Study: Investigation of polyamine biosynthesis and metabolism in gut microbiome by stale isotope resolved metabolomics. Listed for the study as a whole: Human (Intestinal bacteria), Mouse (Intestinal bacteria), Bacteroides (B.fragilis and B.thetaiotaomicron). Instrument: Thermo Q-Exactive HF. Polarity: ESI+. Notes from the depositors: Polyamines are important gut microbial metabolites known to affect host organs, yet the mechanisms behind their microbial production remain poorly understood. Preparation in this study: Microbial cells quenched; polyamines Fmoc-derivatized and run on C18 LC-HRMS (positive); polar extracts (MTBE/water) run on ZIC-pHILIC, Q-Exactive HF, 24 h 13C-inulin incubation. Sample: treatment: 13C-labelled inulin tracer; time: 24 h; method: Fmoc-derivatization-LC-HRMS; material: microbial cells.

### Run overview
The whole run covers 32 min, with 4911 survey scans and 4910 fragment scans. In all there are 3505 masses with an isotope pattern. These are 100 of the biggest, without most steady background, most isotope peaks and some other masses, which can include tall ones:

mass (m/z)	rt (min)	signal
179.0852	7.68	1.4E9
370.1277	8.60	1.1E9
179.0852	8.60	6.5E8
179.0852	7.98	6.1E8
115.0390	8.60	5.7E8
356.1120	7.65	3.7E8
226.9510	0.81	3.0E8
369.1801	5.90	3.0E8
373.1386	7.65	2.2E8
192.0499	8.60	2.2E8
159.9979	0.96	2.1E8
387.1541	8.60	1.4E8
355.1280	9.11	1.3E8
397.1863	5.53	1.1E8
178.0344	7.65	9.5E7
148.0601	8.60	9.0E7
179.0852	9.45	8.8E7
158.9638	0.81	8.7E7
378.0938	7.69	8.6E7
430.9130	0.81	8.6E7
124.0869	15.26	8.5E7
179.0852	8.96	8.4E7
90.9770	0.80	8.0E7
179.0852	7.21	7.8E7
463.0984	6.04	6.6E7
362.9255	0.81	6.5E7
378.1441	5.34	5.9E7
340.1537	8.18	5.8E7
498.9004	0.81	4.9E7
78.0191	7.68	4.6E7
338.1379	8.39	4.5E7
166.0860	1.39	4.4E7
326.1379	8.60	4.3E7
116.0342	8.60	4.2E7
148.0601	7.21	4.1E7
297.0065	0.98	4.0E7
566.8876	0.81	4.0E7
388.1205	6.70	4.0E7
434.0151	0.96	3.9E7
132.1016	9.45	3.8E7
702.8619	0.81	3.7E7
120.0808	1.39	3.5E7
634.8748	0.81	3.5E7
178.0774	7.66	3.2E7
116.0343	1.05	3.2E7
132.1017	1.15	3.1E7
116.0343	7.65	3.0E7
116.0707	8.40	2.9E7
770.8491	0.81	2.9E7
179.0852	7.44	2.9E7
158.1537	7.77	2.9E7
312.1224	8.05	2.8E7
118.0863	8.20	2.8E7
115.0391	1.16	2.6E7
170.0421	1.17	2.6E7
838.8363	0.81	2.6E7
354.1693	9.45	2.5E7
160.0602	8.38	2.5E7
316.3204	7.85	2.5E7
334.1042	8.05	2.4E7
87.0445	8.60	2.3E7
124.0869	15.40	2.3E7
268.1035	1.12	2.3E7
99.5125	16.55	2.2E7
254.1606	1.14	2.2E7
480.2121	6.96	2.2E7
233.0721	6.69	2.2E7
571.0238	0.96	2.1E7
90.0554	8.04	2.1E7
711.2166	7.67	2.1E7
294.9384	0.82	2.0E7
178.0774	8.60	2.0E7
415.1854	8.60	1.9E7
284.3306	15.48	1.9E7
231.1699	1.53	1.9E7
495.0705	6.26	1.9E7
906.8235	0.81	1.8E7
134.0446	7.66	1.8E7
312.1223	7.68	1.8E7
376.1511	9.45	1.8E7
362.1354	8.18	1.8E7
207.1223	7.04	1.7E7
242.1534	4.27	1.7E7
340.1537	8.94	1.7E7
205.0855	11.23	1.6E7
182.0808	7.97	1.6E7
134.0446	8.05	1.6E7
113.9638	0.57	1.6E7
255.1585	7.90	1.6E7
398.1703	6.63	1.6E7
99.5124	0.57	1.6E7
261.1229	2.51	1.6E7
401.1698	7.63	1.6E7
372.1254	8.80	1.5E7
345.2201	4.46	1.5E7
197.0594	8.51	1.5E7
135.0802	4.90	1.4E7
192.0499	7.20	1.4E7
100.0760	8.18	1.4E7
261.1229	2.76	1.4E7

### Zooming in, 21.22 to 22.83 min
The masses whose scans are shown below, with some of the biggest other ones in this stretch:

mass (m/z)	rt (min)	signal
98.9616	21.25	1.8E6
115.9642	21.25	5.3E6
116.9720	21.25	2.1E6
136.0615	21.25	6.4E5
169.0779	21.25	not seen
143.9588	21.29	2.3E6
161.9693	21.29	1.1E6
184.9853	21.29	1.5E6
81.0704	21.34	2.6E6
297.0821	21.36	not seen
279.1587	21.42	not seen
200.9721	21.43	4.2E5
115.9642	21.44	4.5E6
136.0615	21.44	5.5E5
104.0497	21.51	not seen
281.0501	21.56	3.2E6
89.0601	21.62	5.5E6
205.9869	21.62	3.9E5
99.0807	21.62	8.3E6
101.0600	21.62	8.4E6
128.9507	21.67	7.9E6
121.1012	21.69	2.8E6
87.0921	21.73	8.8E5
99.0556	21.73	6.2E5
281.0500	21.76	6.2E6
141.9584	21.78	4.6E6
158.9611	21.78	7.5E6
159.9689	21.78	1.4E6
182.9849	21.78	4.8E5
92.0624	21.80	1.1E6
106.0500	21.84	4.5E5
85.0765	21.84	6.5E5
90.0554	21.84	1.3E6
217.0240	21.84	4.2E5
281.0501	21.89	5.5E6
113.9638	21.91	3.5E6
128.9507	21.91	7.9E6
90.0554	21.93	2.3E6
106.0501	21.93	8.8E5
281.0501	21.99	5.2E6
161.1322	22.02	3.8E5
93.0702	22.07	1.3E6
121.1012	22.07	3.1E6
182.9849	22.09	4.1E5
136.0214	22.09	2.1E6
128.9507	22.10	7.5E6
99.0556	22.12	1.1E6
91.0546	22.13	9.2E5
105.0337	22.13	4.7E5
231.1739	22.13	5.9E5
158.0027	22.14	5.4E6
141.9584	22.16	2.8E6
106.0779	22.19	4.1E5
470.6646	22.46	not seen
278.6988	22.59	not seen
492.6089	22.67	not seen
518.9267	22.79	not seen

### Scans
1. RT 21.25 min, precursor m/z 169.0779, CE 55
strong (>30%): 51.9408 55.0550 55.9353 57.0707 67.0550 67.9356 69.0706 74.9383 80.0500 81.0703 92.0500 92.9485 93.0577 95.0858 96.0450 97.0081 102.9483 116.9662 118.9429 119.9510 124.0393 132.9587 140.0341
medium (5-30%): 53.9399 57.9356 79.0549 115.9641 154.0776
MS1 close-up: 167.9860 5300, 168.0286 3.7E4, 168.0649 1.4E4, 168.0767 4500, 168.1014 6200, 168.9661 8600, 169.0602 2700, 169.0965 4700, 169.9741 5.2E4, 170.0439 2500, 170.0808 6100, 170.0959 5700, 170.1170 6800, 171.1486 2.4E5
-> Fragments with one fitting formula: 95.0858 C7H11+, 92.0500 C6H6N+, 81.0703 C6H9+.

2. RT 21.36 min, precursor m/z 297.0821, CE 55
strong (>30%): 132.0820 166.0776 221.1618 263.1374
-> Reads as siloxane background ion. A better scan would help confirm this.

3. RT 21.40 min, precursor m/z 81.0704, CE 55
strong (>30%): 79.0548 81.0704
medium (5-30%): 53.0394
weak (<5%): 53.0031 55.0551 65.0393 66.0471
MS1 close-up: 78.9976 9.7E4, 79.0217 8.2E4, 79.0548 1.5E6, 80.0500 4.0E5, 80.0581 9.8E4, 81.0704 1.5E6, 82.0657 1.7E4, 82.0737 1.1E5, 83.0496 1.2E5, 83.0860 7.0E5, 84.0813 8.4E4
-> Mass differences fit C2H4 to 53.0394. Fragments with one fitting formula: 79.0548 C6H7+.

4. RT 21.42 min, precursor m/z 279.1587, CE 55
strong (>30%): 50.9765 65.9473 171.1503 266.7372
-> Tentative composition C16H23O4+. Much of the strong signal is not assigned to this ion.

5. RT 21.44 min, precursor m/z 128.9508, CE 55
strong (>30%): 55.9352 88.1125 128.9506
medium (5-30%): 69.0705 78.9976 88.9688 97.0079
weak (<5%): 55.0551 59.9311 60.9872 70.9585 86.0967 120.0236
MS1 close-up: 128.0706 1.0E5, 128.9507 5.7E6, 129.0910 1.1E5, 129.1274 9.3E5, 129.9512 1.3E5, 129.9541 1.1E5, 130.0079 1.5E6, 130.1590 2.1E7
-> Probably not a sample metabolite as such: iron adduct ion, FeC2H3NO2+.

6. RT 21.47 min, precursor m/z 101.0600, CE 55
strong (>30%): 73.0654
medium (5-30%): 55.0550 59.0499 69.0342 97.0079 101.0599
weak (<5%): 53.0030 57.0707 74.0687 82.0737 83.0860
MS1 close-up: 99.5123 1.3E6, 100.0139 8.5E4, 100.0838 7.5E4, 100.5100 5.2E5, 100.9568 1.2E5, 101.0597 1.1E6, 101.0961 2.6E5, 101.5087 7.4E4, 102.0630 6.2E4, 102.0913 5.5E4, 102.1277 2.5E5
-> Tentative composition C5H9O2+.
Annotated peaks: 101.0599 C5H9O2+ (precursor) | 73.0654 C4H9O+ | 69.0342 C4H5O+ | 59.0499 C3H7O+ | 55.0550 C4H7+ | 53.0030 C3HO+
Possible structures for C5H8O2 [M+H]+ (probability): 0.28 Acetylacetone, CC(=O)CC(C)=O | 0.72 none of these

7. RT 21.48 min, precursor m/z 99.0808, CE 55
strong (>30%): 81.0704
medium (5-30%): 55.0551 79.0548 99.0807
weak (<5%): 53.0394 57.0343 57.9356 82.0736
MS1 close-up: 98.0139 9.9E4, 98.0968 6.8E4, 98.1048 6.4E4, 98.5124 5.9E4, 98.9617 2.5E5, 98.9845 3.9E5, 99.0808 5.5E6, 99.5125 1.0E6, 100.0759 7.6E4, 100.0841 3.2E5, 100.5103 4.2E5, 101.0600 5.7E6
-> Mass differences fit H2O to 81.0704. Fragments with one fitting formula: 81.0704 C6H9+.

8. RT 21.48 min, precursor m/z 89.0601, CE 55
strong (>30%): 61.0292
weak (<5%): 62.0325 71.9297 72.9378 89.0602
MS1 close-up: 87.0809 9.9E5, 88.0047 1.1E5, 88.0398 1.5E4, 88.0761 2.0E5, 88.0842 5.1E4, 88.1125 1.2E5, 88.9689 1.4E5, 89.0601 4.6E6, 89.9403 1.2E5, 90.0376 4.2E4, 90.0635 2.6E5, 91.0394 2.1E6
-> Ion C4H9O2+, likely [M+H]+ of C4H8O2; structure open.
Annotated peaks: 89.0602 C4H9O2+ (precursor) | 61.0292 C2H5O2+
Possible structures for C4H8O2 [M+H]+ (probability): 0.41 Ethyl acetate, CCOC(C)=O | 0.05 2-methoxy-3-methyloxirane, COC1OC1C | 0.04 2-methyloxetan-2-ol, CC1(O)CCO1 | 0.50 none of these

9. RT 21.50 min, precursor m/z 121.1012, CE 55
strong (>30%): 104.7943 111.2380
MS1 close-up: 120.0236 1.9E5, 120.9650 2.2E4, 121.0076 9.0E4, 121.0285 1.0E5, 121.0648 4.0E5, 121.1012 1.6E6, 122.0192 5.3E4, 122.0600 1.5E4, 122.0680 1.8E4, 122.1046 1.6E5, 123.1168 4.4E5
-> The ion is C9H13+. A better scan would help confirm this. Much of the strong signal is not assigned to this ion.

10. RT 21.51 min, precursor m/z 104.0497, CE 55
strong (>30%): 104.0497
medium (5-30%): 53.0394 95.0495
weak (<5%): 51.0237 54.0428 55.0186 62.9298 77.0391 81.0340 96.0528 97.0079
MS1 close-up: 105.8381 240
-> The ion is C7H6N+.

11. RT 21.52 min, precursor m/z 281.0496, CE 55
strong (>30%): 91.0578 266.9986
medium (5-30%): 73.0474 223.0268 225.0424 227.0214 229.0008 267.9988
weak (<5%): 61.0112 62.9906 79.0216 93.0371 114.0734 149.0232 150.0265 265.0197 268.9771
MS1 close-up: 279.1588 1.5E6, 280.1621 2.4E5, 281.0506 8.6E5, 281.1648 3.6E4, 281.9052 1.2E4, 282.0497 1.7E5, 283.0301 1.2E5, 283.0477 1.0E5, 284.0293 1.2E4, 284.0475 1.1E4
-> Reads as siloxane background ion.

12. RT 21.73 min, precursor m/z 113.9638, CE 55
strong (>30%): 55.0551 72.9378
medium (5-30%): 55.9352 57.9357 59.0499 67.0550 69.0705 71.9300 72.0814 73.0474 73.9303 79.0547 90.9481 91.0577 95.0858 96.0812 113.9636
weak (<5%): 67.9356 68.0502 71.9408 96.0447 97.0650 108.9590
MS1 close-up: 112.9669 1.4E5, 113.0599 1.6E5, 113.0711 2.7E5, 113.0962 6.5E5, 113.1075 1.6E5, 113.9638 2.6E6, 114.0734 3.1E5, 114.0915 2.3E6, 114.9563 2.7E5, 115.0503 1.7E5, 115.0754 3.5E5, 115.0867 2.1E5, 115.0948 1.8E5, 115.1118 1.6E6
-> Unassigned. The spectrum may be mixed.

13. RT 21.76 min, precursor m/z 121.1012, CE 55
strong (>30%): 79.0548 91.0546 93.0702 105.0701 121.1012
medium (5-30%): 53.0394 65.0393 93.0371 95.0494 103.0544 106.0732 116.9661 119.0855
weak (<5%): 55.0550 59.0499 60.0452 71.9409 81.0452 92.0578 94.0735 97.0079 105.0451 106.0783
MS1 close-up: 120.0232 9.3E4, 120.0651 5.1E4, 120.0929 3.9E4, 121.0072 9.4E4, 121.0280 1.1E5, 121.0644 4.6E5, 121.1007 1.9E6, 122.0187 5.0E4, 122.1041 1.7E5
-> The ion is C9H13+. Class: Benzene and substituted derivatives.
Annotated peaks: 121.1012 C9H13+ (precursor) | 105.0701 C8H9+ | 93.0702 C7H9+ | 91.0546 C7H7+ | 79.0548 C6H7+ | 65.0393 C5H5+ | 53.0394 C4H5+

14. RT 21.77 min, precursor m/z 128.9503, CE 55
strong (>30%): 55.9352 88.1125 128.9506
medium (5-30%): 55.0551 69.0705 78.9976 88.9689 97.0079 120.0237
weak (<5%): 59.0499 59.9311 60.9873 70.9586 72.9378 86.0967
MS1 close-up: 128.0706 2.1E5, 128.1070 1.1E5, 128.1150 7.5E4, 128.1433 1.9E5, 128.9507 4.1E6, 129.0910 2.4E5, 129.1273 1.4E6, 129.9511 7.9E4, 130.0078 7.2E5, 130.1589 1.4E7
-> Probably not a sample metabolite as such: iron adduct ion, FeC2H3NO2+.

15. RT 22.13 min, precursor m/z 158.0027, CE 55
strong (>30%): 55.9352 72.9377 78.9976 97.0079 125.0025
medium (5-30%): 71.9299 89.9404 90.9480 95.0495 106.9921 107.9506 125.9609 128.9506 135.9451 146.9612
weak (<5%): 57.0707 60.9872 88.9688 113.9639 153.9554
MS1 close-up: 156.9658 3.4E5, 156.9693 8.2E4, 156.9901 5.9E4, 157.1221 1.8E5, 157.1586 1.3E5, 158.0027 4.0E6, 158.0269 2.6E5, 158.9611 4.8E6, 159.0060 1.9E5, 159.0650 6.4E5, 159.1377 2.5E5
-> Mass differences fit C5H8 to 89.9404.

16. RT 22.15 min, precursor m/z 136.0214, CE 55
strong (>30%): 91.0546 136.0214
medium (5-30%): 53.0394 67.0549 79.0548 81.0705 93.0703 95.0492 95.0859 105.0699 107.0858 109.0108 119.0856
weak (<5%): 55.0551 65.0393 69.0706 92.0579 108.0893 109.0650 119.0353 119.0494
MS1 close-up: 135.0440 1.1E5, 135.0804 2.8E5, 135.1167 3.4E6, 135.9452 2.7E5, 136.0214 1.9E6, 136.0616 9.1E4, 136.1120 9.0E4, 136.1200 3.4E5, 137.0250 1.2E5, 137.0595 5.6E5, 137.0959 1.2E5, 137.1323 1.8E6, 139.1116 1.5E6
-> Tentative composition C7H6NS+. Much of the strong signal is not assigned to this ion.

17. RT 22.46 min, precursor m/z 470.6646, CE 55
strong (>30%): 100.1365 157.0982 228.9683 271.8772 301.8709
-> Reads as inorganic or metal-containing ion.

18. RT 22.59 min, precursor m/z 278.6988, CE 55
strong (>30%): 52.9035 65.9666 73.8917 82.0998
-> Reads as inorganic or metal-containing ion.

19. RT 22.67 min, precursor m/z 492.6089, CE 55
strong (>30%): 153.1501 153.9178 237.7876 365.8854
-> Reads as inorganic or metal-containing ion.

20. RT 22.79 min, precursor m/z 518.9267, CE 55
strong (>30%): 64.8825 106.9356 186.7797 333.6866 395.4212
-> Reads as inorganic or metal-containing ion.

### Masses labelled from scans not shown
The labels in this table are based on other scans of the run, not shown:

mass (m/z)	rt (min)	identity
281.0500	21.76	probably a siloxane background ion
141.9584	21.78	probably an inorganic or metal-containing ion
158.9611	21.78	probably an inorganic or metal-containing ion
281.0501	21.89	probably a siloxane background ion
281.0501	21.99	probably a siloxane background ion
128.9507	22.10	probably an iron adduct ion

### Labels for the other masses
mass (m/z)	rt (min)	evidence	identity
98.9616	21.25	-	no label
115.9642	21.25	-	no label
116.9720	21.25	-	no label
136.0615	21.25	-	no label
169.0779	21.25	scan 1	no label
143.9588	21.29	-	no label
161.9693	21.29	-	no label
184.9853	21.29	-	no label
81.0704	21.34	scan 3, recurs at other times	no label (perhaps background, or a peak's tail)
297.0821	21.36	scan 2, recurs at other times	probably a siloxane background ion (not in the survey scan, so doubtful) (perhaps background, or a peak's tail)
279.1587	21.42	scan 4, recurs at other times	tentatively C16H23O4+ (the spectrum may be mixed) (not in the survey scan, so doubtful) (perhaps background, or a peak's tail)
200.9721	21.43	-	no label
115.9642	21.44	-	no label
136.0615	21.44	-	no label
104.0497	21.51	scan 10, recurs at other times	probably C7H6N+ (not in the survey scan, so doubtful) (perhaps background, or a peak's tail)
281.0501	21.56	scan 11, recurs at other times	probably a siloxane background ion (perhaps background, or a peak's tail)
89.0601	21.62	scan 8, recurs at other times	probably C4H8O2 [M+H]+ (perhaps background, or a peak's tail)
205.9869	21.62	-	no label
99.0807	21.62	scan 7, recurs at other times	no label (perhaps background, or a peak's tail)
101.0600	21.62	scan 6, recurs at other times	tentatively C5H9O2+ (perhaps background, or a peak's tail)
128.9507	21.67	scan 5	probably an iron adduct ion
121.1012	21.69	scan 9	probably C9H13+ (the spectrum may be mixed)
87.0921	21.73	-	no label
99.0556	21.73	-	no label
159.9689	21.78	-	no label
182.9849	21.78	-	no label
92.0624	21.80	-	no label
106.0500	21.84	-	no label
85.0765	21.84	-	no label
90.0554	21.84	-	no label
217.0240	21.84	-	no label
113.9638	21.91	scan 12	no label
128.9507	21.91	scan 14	probably an iron adduct ion
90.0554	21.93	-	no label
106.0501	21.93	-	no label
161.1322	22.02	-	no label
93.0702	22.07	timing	probably an in-source fragment of the molecule that gives 121.1012 (C9H13+)
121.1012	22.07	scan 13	C9H13+
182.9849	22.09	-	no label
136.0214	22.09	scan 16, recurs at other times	tentatively C7H6NS+ (the spectrum may be mixed) (perhaps background, or a peak's tail)
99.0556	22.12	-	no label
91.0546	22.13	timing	probably an in-source fragment of the molecule that gives 121.1012 (C9H13+)
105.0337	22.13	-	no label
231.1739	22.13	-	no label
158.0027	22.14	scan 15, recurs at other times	no label (perhaps background, or a peak's tail)
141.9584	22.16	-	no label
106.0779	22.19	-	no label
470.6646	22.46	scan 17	probably an inorganic or metal-containing ion (not in the survey scan, so doubtful)
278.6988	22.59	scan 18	probably an inorganic or metal-containing ion (not in the survey scan, so doubtful)
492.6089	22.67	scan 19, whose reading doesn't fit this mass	no label
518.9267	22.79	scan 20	probably an inorganic or metal-containing ion (not in the survey scan, so doubtful)